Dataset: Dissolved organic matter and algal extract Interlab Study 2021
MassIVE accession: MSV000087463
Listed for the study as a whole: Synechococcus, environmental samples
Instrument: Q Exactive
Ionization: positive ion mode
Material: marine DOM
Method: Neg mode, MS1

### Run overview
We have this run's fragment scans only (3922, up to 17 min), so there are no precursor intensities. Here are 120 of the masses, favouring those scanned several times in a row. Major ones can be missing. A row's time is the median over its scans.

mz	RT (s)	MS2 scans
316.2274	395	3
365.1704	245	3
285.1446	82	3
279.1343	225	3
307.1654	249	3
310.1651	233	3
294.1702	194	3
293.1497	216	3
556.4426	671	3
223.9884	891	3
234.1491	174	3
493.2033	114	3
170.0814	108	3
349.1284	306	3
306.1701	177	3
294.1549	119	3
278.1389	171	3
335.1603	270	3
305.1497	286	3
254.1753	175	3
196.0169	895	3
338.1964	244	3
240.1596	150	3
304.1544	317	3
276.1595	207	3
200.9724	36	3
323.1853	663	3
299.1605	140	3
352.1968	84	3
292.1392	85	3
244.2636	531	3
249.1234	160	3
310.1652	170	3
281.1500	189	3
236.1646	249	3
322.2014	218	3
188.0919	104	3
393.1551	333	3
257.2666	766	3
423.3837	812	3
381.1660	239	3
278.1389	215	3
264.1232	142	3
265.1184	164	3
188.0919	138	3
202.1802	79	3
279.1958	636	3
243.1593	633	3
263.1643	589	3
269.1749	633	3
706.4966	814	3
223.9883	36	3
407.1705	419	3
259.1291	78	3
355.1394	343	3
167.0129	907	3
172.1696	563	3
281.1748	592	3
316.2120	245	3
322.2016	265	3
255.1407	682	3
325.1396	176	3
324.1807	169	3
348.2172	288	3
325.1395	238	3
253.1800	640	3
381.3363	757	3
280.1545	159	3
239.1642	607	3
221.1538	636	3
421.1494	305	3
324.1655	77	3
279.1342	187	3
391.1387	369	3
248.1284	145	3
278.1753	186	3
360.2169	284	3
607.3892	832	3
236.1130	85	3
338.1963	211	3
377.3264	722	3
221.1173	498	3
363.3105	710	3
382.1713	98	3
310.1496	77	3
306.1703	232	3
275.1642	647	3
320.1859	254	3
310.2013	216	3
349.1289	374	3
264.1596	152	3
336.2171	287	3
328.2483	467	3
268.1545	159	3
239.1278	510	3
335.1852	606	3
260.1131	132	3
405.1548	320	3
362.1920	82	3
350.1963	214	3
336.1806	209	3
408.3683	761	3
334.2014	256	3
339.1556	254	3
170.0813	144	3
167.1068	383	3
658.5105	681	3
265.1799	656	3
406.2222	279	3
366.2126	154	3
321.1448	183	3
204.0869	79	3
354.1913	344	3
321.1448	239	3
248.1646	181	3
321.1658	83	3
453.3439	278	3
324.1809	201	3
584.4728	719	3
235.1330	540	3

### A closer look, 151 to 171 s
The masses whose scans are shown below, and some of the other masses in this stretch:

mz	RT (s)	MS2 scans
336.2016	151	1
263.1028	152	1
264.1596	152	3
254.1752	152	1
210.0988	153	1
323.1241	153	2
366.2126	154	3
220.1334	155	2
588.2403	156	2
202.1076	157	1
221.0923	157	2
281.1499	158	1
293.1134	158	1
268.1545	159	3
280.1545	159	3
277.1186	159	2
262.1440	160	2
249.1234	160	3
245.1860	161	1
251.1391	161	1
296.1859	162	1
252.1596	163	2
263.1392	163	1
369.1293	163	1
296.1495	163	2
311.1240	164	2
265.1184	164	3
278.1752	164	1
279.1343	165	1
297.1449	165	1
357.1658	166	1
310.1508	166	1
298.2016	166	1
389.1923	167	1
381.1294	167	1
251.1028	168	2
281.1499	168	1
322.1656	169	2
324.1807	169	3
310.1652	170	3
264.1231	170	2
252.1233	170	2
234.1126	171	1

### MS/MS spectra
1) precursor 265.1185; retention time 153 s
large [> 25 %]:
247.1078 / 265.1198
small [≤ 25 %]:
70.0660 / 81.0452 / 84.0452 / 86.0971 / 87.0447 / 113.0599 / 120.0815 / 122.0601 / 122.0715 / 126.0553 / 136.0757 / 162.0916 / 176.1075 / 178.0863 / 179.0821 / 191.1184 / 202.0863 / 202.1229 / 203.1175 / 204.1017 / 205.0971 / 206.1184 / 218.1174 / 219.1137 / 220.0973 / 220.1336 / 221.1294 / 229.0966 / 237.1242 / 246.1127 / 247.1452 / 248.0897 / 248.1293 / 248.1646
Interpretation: Composition C13H17N2O4+; not identified further. (p = 0.99).
Annotated peaks: 70.0660 = C4H8N+ | 81.0452 = C4H5N2+ | 84.0452 = C4H6NO+ | 86.0971 = C5H12N+ | 87.0447 = C4H7O2+ | 113.0599 = C6H9O2+ | 120.0815 = C8H10N+ | 122.0601 = C7H8NO+ | 126.0553 = C6H8NO2+ | 136.0757 = C8H10NO+ | 162.0916 = C10H12NO+ | 176.1075 = C11H14NO+ (C2H3NO3 lost) | 178.0863 = C10H12NO2+ (C3H5NO2 lost) | 179.0821 = C9H11N2O2+ (C4H6O2 lost) | 191.1184 = C11H15N2O+ (C2H2O3 lost) | 202.0863 = C12H12NO2+ (CH5NO2 lost) | 204.1017 = C12H14NO2+ (CH3NO2 lost) | 205.0971 = C11H13N2O2+ (C2H4O2 lost) | 206.1184 = C12H16NO2+ (CHNO2 lost) | 219.1137 = C12H15N2O2+ (CH2O2 lost) | 220.0973 = C12H14NO3+ (CH3NO lost) | 221.1294 = C12H17N2O2+ (CO2 lost) | 237.1242 = C12H17N2O3+ (CO lost) | 247.1078 = C13H15N2O3+ (H2O lost) | 265.1198 = C13H17N2O4+ precursor

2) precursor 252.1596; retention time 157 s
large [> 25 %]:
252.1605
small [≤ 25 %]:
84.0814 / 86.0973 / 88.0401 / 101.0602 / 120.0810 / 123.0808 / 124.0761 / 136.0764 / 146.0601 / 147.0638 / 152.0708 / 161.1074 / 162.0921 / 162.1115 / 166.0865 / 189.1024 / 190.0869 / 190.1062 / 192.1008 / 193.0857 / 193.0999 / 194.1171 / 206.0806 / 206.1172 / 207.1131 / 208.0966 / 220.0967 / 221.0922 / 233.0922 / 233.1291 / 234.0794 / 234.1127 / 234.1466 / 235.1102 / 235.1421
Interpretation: Best ion formula, uncertain: C14H22NO3+. This scan alone may not settle the call.

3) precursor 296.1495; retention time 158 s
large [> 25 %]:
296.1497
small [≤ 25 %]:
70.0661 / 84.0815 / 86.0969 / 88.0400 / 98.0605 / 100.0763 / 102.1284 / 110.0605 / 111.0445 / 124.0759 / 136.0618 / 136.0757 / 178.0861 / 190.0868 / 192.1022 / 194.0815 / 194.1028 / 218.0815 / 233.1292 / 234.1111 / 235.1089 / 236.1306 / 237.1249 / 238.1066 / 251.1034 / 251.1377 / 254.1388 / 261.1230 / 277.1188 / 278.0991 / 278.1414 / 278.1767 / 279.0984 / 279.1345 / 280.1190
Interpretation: Best ion formula, uncertain: C15H22NO5+. This scan alone may not settle the call. (p = 0.79).
Annotated peaks: 70.0661 = C4H8N+ | 84.0815 = C5H10N+ | 86.0969 = C5H12N+ | 88.0400 = C3H6NO2+ | 98.0605 = C5H8NO+ | 100.0763 = C5H10NO+ | 102.1284 = C6H16N+ | 110.0605 = C6H8NO+ | 111.0445 = C6H7O2+ | 124.0759 = C7H10NO+ | 136.0618 = C4H10NO4+ | 136.0757 = C8H10NO+ | 178.0861 = C10H12NO2+ | 190.0868 = C11H12NO2+ | 192.1022 = C11H14NO2+ | 194.0815 = C10H12NO3+ | 194.1028 = C7H16NO5+ | 218.0815 = C12H12NO3+ | 254.1388 = C13H20NO4+ (C2H2O lost) | 280.1190 = C14H18NO5+ (CH4 lost) | 296.1497 = C15H22NO5+ precursor

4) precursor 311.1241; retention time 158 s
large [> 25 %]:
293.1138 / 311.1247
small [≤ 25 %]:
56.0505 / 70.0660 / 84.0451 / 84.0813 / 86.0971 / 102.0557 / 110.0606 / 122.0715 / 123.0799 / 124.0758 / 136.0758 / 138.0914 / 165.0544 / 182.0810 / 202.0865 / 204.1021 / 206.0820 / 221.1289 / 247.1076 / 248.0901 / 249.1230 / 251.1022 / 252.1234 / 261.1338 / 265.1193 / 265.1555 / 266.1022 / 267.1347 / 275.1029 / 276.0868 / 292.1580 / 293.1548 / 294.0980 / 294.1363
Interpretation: Composition C14H19N2O6+; not identified further. (p = 1.00).
Annotated peaks: 56.0505 = C3H6N+ | 70.0660 = C4H8N+ | 84.0451 = C4H6NO+ | 84.0813 = C5H10N+ | 86.0971 = C5H12N+ | 102.0557 = C4H8NO2+ | 110.0606 = C6H8NO+ | 124.0758 = C7H10NO+ | 136.0758 = C8H10NO+ | 138.0914 = C8H12NO+ | 165.0544 = C9H9O3+ | 182.0810 = C9H12NO3+ | 202.0865 = C12H12NO2+ | 204.1021 = C12H14NO2+ | 206.0820 = C11H12NO3+ | 221.1289 = C12H17N2O2+ (C2H2O4 lost) | 247.1076 = C13H15N2O3+ (CH2O2 + H2O lost) | 252.1234 = C13H18NO4+ (CHNO2 lost) | 265.1193 = C13H17N2O4+ (CH2O2 lost) | 266.1022 = C13H16NO5+ (CH3NO lost) | 267.1347 = C13H19N2O4+ (CO2 lost) | 275.1029 = C14H15N2O4+ (2 H2O lost) | 276.0868 = C14H14NO5+ (H2O + NH3 lost) | 293.1138 = C14H17N2O5+ (H2O lost) | 294.0980 = C14H16NO6+ (NH3 lost) | 311.1247 = C14H19N2O6+ precursor

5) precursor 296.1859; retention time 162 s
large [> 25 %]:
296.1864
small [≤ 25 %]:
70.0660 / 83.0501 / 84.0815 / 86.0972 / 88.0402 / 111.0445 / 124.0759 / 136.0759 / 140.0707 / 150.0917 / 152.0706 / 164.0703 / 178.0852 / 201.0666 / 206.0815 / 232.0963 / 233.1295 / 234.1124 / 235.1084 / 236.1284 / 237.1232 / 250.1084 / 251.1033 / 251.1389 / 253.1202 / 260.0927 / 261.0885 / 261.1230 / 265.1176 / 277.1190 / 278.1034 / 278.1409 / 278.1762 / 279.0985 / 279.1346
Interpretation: Composition C16H26NO4+; not identified further. This scan alone may not settle the call.

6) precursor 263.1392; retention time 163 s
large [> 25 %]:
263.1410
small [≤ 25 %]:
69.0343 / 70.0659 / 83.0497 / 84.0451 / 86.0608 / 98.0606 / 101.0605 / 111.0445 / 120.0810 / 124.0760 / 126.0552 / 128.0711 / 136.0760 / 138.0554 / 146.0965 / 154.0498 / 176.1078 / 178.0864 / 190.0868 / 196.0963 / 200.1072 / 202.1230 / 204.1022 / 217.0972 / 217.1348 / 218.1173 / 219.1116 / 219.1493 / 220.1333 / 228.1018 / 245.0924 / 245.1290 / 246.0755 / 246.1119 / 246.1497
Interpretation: Composition C14H19N2O3+; not identified further. (p = 0.99).
Annotated peaks: 69.0343 = C4H5O+ | 70.0659 = C4H8N+ | 83.0497 = C5H7O+ | 84.0451 = C4H6NO+ | 86.0608 = C4H8NO+ | 98.0606 = C5H8NO+ | 101.0605 = C5H9O2+ | 111.0445 = C6H7O2+ | 120.0810 = C8H10N+ | 124.0760 = C7H10NO+ | 126.0552 = C6H8NO2+ | 128.0711 = C6H10NO2+ | 136.0760 = C8H10NO+ | 138.0554 = C7H8NO2+ | 146.0965 = C10H12N+ | 154.0498 = C7H8NO3+ | 176.1078 = C11H14NO+ (C3H5NO2 lost) | 178.0864 = C10H12NO2+ (C4H7NO lost) | 190.0868 = C11H12NO2+ (C3H7NO lost) | 200.1072 = C13H14NO+ (CH5NO2 lost) | 202.1230 = C13H16NO+ (CH3NO2 lost) | 204.1022 = C12H14NO2+ (C2H5NO lost) | 217.0972 = C12H13N2O2+ (C2H6O lost) | 217.1348 = C13H17N2O+ (CH2O2 lost) | 218.1173 = C13H16NO2+ (CH3NO lost) | 219.1493 = C13H19N2O+ (CO2 lost) | 220.1333 = C13H18NO2+ (HNCO lost) | 228.1018 = C14H14NO2+ (H2O + NH3 lost) | 245.1290 = C14H17N2O2+ (H2O lost) | 263.1410 = C14H19N2O3+ precursor

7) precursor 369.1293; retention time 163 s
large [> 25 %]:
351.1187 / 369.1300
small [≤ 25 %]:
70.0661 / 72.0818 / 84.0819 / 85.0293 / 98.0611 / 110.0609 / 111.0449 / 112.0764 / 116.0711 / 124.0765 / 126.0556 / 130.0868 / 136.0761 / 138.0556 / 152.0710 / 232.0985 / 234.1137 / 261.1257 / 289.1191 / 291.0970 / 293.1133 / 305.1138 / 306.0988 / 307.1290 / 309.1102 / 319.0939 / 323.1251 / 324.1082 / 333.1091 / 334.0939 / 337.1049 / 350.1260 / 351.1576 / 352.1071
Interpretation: Best ion formula, uncertain: C16H21N2O8+. (p = 0.72).
Annotated peaks: 70.0661 = C4H8N+ | 72.0818 = C4H10N+ | 84.0819 = C5H10N+ | 85.0293 = C4H5O2+ | 98.0611 = C5H8NO+ | 110.0609 = C6H8NO+ | 111.0449 = C6H7O2+ | 112.0764 = C6H10NO+ | 116.0711 = C5H10NO2+ | 124.0765 = C7H10NO+ | 126.0556 = C6H8NO2+ | 130.0868 = C6H12NO2+ | 136.0761 = C8H10NO+ | 138.0556 = C7H8NO2+ | 152.0710 = C8H10NO2+ | 232.0985 = C13H14NO3+ | 234.1137 = C13H16NO3+ | 289.1191 = C15H17N2O4+ (CH4O4 lost) | 293.1133 = C14H17N2O5+ (C2H4O3 lost) | 305.1138 = C15H17N2O5+ (CH2O2 + H2O lost) | 306.0988 = C15H16NO6+ (CH5NO2 lost) | 307.1290 = C15H19N2O5+ (CH2O3 lost) | 309.1102 = C14H17N2O6+ (C2H4O2 lost) | 319.0939 = C15H15N2O6+ | 323.1251 = C15H19N2O6+ (CH2O2 lost) | 324.1082 = C15H18NO7+ (CH3NO lost) | 333.1091 = C16H17N2O6+ (2 H2O lost) | 334.0939 = C16H16NO7+ (H2O + NH3 lost) | 337.1049 = C15H17N2O7+ (CH4O lost) | 351.1187 = C16H19N2O7+ (H2O lost) | 369.1300 = C16H21N2O8+ precursor

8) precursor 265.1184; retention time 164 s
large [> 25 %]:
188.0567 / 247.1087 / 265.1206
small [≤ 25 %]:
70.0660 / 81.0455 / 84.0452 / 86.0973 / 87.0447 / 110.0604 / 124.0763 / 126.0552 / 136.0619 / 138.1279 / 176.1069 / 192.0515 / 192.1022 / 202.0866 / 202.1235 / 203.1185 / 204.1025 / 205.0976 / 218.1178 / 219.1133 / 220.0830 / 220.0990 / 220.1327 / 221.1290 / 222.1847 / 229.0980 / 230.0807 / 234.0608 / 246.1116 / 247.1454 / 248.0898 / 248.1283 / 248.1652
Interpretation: Likely formula C13H16N2O4 ([M+H]+, ion C13H17N2O4+).

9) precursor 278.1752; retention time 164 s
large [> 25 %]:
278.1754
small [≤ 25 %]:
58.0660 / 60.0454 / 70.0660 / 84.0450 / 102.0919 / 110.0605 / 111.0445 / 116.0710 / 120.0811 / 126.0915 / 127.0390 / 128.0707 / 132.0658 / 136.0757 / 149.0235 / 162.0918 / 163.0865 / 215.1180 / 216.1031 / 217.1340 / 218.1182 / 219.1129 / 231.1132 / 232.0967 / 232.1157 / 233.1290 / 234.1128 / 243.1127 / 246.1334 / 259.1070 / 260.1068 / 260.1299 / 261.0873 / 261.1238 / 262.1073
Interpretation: Likely formula C16H23NO3 ([M+H]+, ion C16H24NO3+).

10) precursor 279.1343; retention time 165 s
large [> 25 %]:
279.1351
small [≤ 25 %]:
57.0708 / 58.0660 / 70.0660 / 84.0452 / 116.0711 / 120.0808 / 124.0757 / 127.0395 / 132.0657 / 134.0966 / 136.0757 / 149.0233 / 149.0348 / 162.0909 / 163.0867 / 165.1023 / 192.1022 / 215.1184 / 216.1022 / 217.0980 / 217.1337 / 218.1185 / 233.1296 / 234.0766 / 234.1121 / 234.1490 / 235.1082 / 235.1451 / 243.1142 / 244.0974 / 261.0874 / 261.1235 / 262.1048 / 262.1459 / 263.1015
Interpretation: Composition C14H19N2O4+; not identified further. (p = 0.99).
Annotated peaks: 57.0708 = C4H9+ | 58.0660 = C3H8N+ | 70.0660 = C4H8N+ | 84.0452 = C4H6NO+ | 116.0711 = C5H10NO2+ | 120.0808 = C8H10N+ | 124.0757 = C7H10NO+ | 127.0395 = C6H7O3+ | 132.0657 = C5H10NO3+ | 134.0966 = C9H12N+ | 136.0757 = C8H10NO+ | 149.0233 = C8H5O3+ | 149.0348 = C7H5N2O2+ | 162.0909 = C10H12NO+ | 163.0867 = C9H11N2O+ | 165.1023 = C9H13N2O+ | 192.1022 = C11H14NO2+ (C3H5NO2 lost) | 215.1184 = C13H15N2O+ (CH2O2 + H2O lost) | 216.1022 = C13H14NO2+ (CH5NO2 lost) | 217.0980 = C12H13N2O2+ (C2H6O2 lost) | 217.1337 = C13H17N2O+ (CH2O3 lost) | 218.1185 = C13H16NO2+ (CH3NO2 lost) | 233.1296 = C13H17N2O2+ (CH2O2 lost) | 234.0766 = C12H12NO4+ (C2H7N lost) | 235.1082 = C12H15N2O3+ (C2H4O lost) | 235.1451 = C13H19N2O2+ (CO2 lost) | 243.1142 = C14H15N2O2+ (2 H2O lost) | 244.0974 = C14H14NO3+ (H2O + NH3 lost) | 261.1235 = C14H17N2O3+ (H2O lost) | 279.1351 = C14H19N2O4+ precursor

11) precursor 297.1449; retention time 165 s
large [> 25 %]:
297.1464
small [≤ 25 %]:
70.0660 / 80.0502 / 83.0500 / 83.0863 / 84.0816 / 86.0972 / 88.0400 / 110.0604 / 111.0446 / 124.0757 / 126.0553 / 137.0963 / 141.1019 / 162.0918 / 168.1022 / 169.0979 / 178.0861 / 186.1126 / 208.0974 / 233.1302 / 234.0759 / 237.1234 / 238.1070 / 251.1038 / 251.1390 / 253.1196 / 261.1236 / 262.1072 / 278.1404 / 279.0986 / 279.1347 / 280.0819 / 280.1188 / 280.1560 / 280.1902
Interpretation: Likely formula C14H20N2O5 ([M+H]+, ion C14H21N2O5+). (p = 0.85).
Annotated peaks: 70.0660 = C4H8N+ | 80.0502 = C5H6N+ | 83.0500 = C5H7O+ | 83.0863 = C6H11+ | 84.0816 = C5H10N+ | 86.0972 = C5H12N+ | 88.0400 = C3H6NO2+ | 110.0604 = C6H8NO+ | 111.0446 = C6H7O2+ | 124.0757 = C7H10NO+ | 126.0553 = C6H8NO2+ | 137.0963 = C9H13O+ | 141.1019 = C7H13N2O+ | 162.0918 = C10H12NO+ | 168.1022 = C9H14NO2+ | 169.0979 = C8H13N2O2+ | 178.0861 = C10H12NO2+ | 186.1126 = C9H16NO3+ | 208.0974 = C11H14NO3+ (C3H7NO2 lost) | 234.0759 = C12H12NO4+ | 237.1234 = C12H17N2O3+ (C2H4O2 lost) | 251.1038 = C12H15N2O4+ (C2H6O lost) | 251.1390 = C13H19N2O3+ (CH2O2 lost) | 253.1196 = C12H17N2O4+ (C2H4O lost) | 261.1236 = C14H17N2O3+ (2 H2O lost) | 279.1347 = C14H19N2O4+ (H2O lost) | 280.1188 = C14H18NO5+ (NH3 lost) | 297.1464 = C14H21N2O5+ precursor

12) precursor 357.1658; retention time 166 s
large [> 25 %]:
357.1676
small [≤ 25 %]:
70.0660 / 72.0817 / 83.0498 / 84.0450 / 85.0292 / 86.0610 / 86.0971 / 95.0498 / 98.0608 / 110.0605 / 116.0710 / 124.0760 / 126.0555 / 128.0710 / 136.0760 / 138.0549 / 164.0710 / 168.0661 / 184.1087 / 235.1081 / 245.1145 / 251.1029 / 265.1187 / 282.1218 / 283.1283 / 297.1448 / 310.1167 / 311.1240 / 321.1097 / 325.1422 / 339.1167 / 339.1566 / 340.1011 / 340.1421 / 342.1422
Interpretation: Best ion formula, uncertain: C16H25N2O7+. (p = 0.80).
Annotated peaks: 70.0660 = C4H8N+ | 72.0817 = C4H10N+ | 83.0498 = C5H7O+ | 84.0450 = C4H6NO+ | 85.0292 = C4H5O2+ | 86.0610 = C4H8NO+ | 86.0971 = C5H12N+ | 95.0498 = C6H7O+ | 98.0608 = C5H8NO+ | 110.0605 = C6H8NO+ | 116.0710 = C5H10NO2+ | 124.0760 = C7H10NO+ | 126.0555 = C6H8NO2+ | 128.0710 = C6H10NO2+ | 136.0760 = C8H10NO+ | 138.0549 = C7H8NO2+ | 164.0710 = C9H10NO2+ | 168.0661 = C8H10NO3+ | 235.1081 = C12H15N2O3+ | 245.1145 = C10H17N2O5+ | 251.1029 = C12H15N2O4+ | 265.1187 = C13H17N2O4+ (C3H8O3 lost) | 282.1218 = C13H18N2O5+• | 297.1448 = C14H21N2O5+ (C2H4O2 lost) | 310.1167 = C14H18N2O6+• | 311.1240 = C14H19N2O6+ (C2H6O lost) | 339.1566 = C16H23N2O6+ (H2O lost) | 342.1422 = C15H22N2O7+• | 357.1676 = C16H25N2O7+ precursor

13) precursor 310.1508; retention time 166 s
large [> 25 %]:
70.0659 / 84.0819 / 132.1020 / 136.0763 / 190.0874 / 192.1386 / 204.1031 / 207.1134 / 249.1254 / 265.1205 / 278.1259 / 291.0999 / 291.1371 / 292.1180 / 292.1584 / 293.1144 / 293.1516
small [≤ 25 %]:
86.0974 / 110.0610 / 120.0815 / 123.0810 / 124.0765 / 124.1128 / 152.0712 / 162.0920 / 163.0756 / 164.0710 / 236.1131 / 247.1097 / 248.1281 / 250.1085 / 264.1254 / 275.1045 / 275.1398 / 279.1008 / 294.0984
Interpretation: Precursor loses CH4O to 278.1259. Small ions: 132.1020 C6H14NO2+, 70.0659 C4H8N+. Often a marker: 70.0659 (proline immonium); isomers are possible. Formula: undetermined. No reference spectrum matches.

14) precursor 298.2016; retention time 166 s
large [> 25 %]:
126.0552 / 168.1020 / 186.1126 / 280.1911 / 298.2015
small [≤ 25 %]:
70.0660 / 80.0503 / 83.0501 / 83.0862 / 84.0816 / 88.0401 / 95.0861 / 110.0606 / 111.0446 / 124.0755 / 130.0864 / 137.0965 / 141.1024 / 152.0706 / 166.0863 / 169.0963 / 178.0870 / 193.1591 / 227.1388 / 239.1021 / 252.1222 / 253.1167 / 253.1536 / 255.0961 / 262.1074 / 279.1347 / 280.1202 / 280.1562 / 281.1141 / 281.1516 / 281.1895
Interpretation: Likely formula C16H27NO4 ([M+H]+, ion C16H28NO4+). (p = 0.77).
Annotated peaks: 70.0660 = C4H8N+ | 80.0503 = C5H6N+ | 83.0501 = C5H7O+ | 83.0862 = C6H11+ | 84.0816 = C5H10N+ | 88.0401 = C3H6NO2+ | 95.0861 = C7H11+ | 110.0606 = C6H8NO+ | 111.0446 = C6H7O2+ | 124.0755 = C7H10NO+ | 126.0552 = C6H8NO2+ | 130.0864 = C6H12NO2+ | 137.0965 = C9H13O+ | 152.0706 = C8H10NO2+ | 166.0863 = C9H12NO2+ | 168.1020 = C9H14NO2+ | 186.1126 = C9H16NO3+ | 193.1591 = C13H21O+ | 280.1911 = C16H26NO3+ (H2O lost) | 298.2015 = C16H28NO4+ precursor

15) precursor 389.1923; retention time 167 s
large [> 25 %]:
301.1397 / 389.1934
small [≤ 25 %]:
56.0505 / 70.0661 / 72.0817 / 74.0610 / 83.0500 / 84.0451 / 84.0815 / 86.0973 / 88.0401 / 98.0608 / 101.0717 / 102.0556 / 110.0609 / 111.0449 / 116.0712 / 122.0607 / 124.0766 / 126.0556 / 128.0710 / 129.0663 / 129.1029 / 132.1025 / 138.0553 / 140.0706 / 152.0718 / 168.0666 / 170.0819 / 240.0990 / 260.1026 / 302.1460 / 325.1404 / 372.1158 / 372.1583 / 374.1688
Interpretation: Small ions: 170.0819 C8H12NO3+, 168.0666 C8H10NO3+, 138.0553 C7H8NO2+, 132.1025 C6H14NO2+, 129.1029 C6H13N2O+, 129.0663 C5H9N2O2+, 128.0710 C6H10NO2+, 126.0556 C6H8NO2+, 124.0766 C7H10NO+, 122.0607 C7H8NO+, 116.0712 C5H10NO2+, 111.0449 C6H7O2+, 110.0609 C6H8NO+, 102.0556 C4H8NO2+, 101.0717 C4H9N2O+, 98.0608 C5H8NO+, 88.0401 C3H6NO2+, 86.0973 C5H12N+, 84.0815 C5H10N+, 84.0451 C4H6NO+. Often a marker: 86.0973 (leucine or isoleucine immonium), 84.0451 (glutamate or glutamine fragment); isomers are possible. Tentative formulas, best first: C17H29N2O8+ 0.42. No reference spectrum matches.

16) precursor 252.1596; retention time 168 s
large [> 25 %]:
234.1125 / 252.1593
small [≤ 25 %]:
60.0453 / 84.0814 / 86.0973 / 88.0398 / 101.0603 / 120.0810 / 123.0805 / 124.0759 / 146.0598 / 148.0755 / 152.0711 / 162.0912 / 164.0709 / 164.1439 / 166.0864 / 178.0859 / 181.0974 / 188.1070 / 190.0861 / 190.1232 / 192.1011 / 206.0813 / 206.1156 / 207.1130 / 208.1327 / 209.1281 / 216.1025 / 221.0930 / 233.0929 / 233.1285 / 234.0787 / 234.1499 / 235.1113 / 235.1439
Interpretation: Best ion formula, uncertain: C14H22NO3+.

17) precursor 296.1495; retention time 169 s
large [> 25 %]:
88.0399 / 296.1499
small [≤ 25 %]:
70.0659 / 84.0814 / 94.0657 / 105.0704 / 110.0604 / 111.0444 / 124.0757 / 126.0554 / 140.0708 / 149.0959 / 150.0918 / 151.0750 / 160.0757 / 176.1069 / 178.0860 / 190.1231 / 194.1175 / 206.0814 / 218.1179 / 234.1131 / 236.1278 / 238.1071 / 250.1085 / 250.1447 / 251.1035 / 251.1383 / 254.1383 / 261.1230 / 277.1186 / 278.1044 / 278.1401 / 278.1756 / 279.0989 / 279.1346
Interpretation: Best ion formula, uncertain: C15H22NO5+. (p = 0.80).
Annotated peaks: 70.0659 = C4H8N+ | 84.0814 = C5H10N+ | 88.0399 = C3H6NO2+ | 94.0657 = C6H8N+ | 105.0704 = C8H9+ | 110.0604 = C6H8NO+ | 111.0444 = C6H7O2+ | 124.0757 = C7H10NO+ | 126.0554 = C6H8NO2+ | 140.0708 = C7H10NO2+ | 149.0959 = C10H13O+ | 150.0918 = C9H12NO+ | 151.0750 = C9H11O2+ | 160.0757 = C10H10NO+ | 176.1069 = C11H14NO+ | 178.0860 = C10H12NO2+ | 190.1231 = C12H16NO+ | 194.1175 = C11H16NO2+ | 206.0814 = C11H12NO3+ (C4H10O2 lost) | 218.1179 = C13H16NO2+ (C2H6O3 lost) | 234.1131 = C13H16NO3+ (C2H6O2 lost) | 250.1085 = C13H16NO4+ (C2H6O lost) | 250.1447 = C14H20NO3+ (CH2O2 lost) | 278.1401 = C15H20NO4+ (H2O lost) | 296.1499 = C15H22NO5+ precursor

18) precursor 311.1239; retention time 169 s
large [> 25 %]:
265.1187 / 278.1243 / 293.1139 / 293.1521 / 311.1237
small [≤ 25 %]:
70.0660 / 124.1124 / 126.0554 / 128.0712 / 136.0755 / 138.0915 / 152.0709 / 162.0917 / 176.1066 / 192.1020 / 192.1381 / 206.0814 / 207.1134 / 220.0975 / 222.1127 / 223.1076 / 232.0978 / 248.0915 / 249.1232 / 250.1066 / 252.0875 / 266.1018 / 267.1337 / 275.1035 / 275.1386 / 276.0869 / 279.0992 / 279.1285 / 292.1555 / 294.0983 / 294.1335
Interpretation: [M+H]+ of C14H18N2O6, probably NC(=O)CCC(NC(Cc1ccc(O)cc1)C(=O)O)C(=O)O. (p = 0.75).
Structure candidates for C14H18N2O6 [M+H]+, most likely first: NC(=O)CCC(NC(Cc1ccc(O)cc1)C(=O)O)C(=O)O 0.75 | Glutamyltyrosine, NC(CCC(=O)NC(Cc1ccc(O)cc1)C(=O)O)C(=O)O 0.04 | other 0.21
Annotated peaks: 70.0660 = C4H8N+ | 124.1124 = C8H14N+ | 126.0554 = C6H8NO2+ | 128.0712 = C6H10NO2+ | 136.0755 = C8H10NO+ tyrosine immonium | 138.0915 = C8H12NO+ | 152.0709 = C8H10NO2+ | 162.0917 = C10H12NO+ | 176.1066 = C11H14NO+ | 192.1020 = C11H14NO2+ | 192.1381 = C12H18NO+ | 206.0814 = C11H12NO3+ | 207.1134 = C11H15N2O2+ | 220.0975 = C12H14NO3+ (C2H5NO3 lost) | 222.1127 = C12H16NO3+ (C2H3NO3 lost) | 223.1076 = C11H15N2O3+ (C3H4O3 lost) | 232.0978 = C13H14NO3+ (CH5NO3 lost) | 249.1232 = C13H17N2O3+ (CH2O3 lost) | 252.0875 = C12H14NO5+ (C2H5NO lost) | 265.1187 = C13H17N2O4+ (CH2O2 lost) | 275.1035 = C14H15N2O4+ (2 H2O lost) | 276.0869 = C14H14NO5+ (H2O + NH3 lost) | 279.0992 = C13H15N2O5+ (CH4O lost) | 293.1139 = C14H17N2O5+ (H2O lost) | 294.0983 = C14H16NO6+ (NH3 lost) | 311.1237 = C14H19N2O6+ precursor

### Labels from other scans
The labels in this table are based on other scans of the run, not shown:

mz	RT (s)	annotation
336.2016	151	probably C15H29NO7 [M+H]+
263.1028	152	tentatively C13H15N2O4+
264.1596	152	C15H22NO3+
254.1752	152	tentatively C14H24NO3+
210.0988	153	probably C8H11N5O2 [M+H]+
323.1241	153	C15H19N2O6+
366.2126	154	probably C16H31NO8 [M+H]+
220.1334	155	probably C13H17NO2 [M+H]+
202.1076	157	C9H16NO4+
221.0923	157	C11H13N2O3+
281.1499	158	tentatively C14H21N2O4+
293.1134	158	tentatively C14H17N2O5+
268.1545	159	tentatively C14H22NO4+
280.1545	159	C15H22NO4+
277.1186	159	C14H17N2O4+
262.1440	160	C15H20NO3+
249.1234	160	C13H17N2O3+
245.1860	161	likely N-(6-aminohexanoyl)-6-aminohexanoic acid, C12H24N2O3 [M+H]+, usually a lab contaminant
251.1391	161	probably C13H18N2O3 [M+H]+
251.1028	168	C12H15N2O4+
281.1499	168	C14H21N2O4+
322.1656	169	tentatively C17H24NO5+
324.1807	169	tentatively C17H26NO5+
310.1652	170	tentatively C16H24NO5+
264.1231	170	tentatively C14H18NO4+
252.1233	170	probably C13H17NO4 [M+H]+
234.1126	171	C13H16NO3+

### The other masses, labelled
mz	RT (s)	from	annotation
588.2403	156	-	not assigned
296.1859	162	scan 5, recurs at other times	probably C16H26NO4+ (perhaps background, or a peak's tail)
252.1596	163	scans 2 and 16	tentatively C14H22NO3+
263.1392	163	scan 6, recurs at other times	C14H19N2O3+ (perhaps background, or a peak's tail)
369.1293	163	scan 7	tentatively C16H21N2O8+
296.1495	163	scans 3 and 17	tentatively C15H22NO5+
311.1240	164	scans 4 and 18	likely NC(=O)CCC(NC(Cc1ccc(O)cc1)C(=O)O)C(=O)O, C14H18N2O6 [M+H]+
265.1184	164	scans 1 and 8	probably C13H16N2O4 [M+H]+
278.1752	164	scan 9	probably C16H23NO3 [M+H]+
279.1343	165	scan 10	C14H19N2O4+
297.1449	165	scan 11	probably C14H20N2O5 [M+H]+
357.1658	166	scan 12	tentatively C16H25N2O7+
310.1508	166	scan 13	not assigned
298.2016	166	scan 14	probably C16H27NO4 [M+H]+
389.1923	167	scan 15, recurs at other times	not assigned (perhaps background, or a peak's tail)
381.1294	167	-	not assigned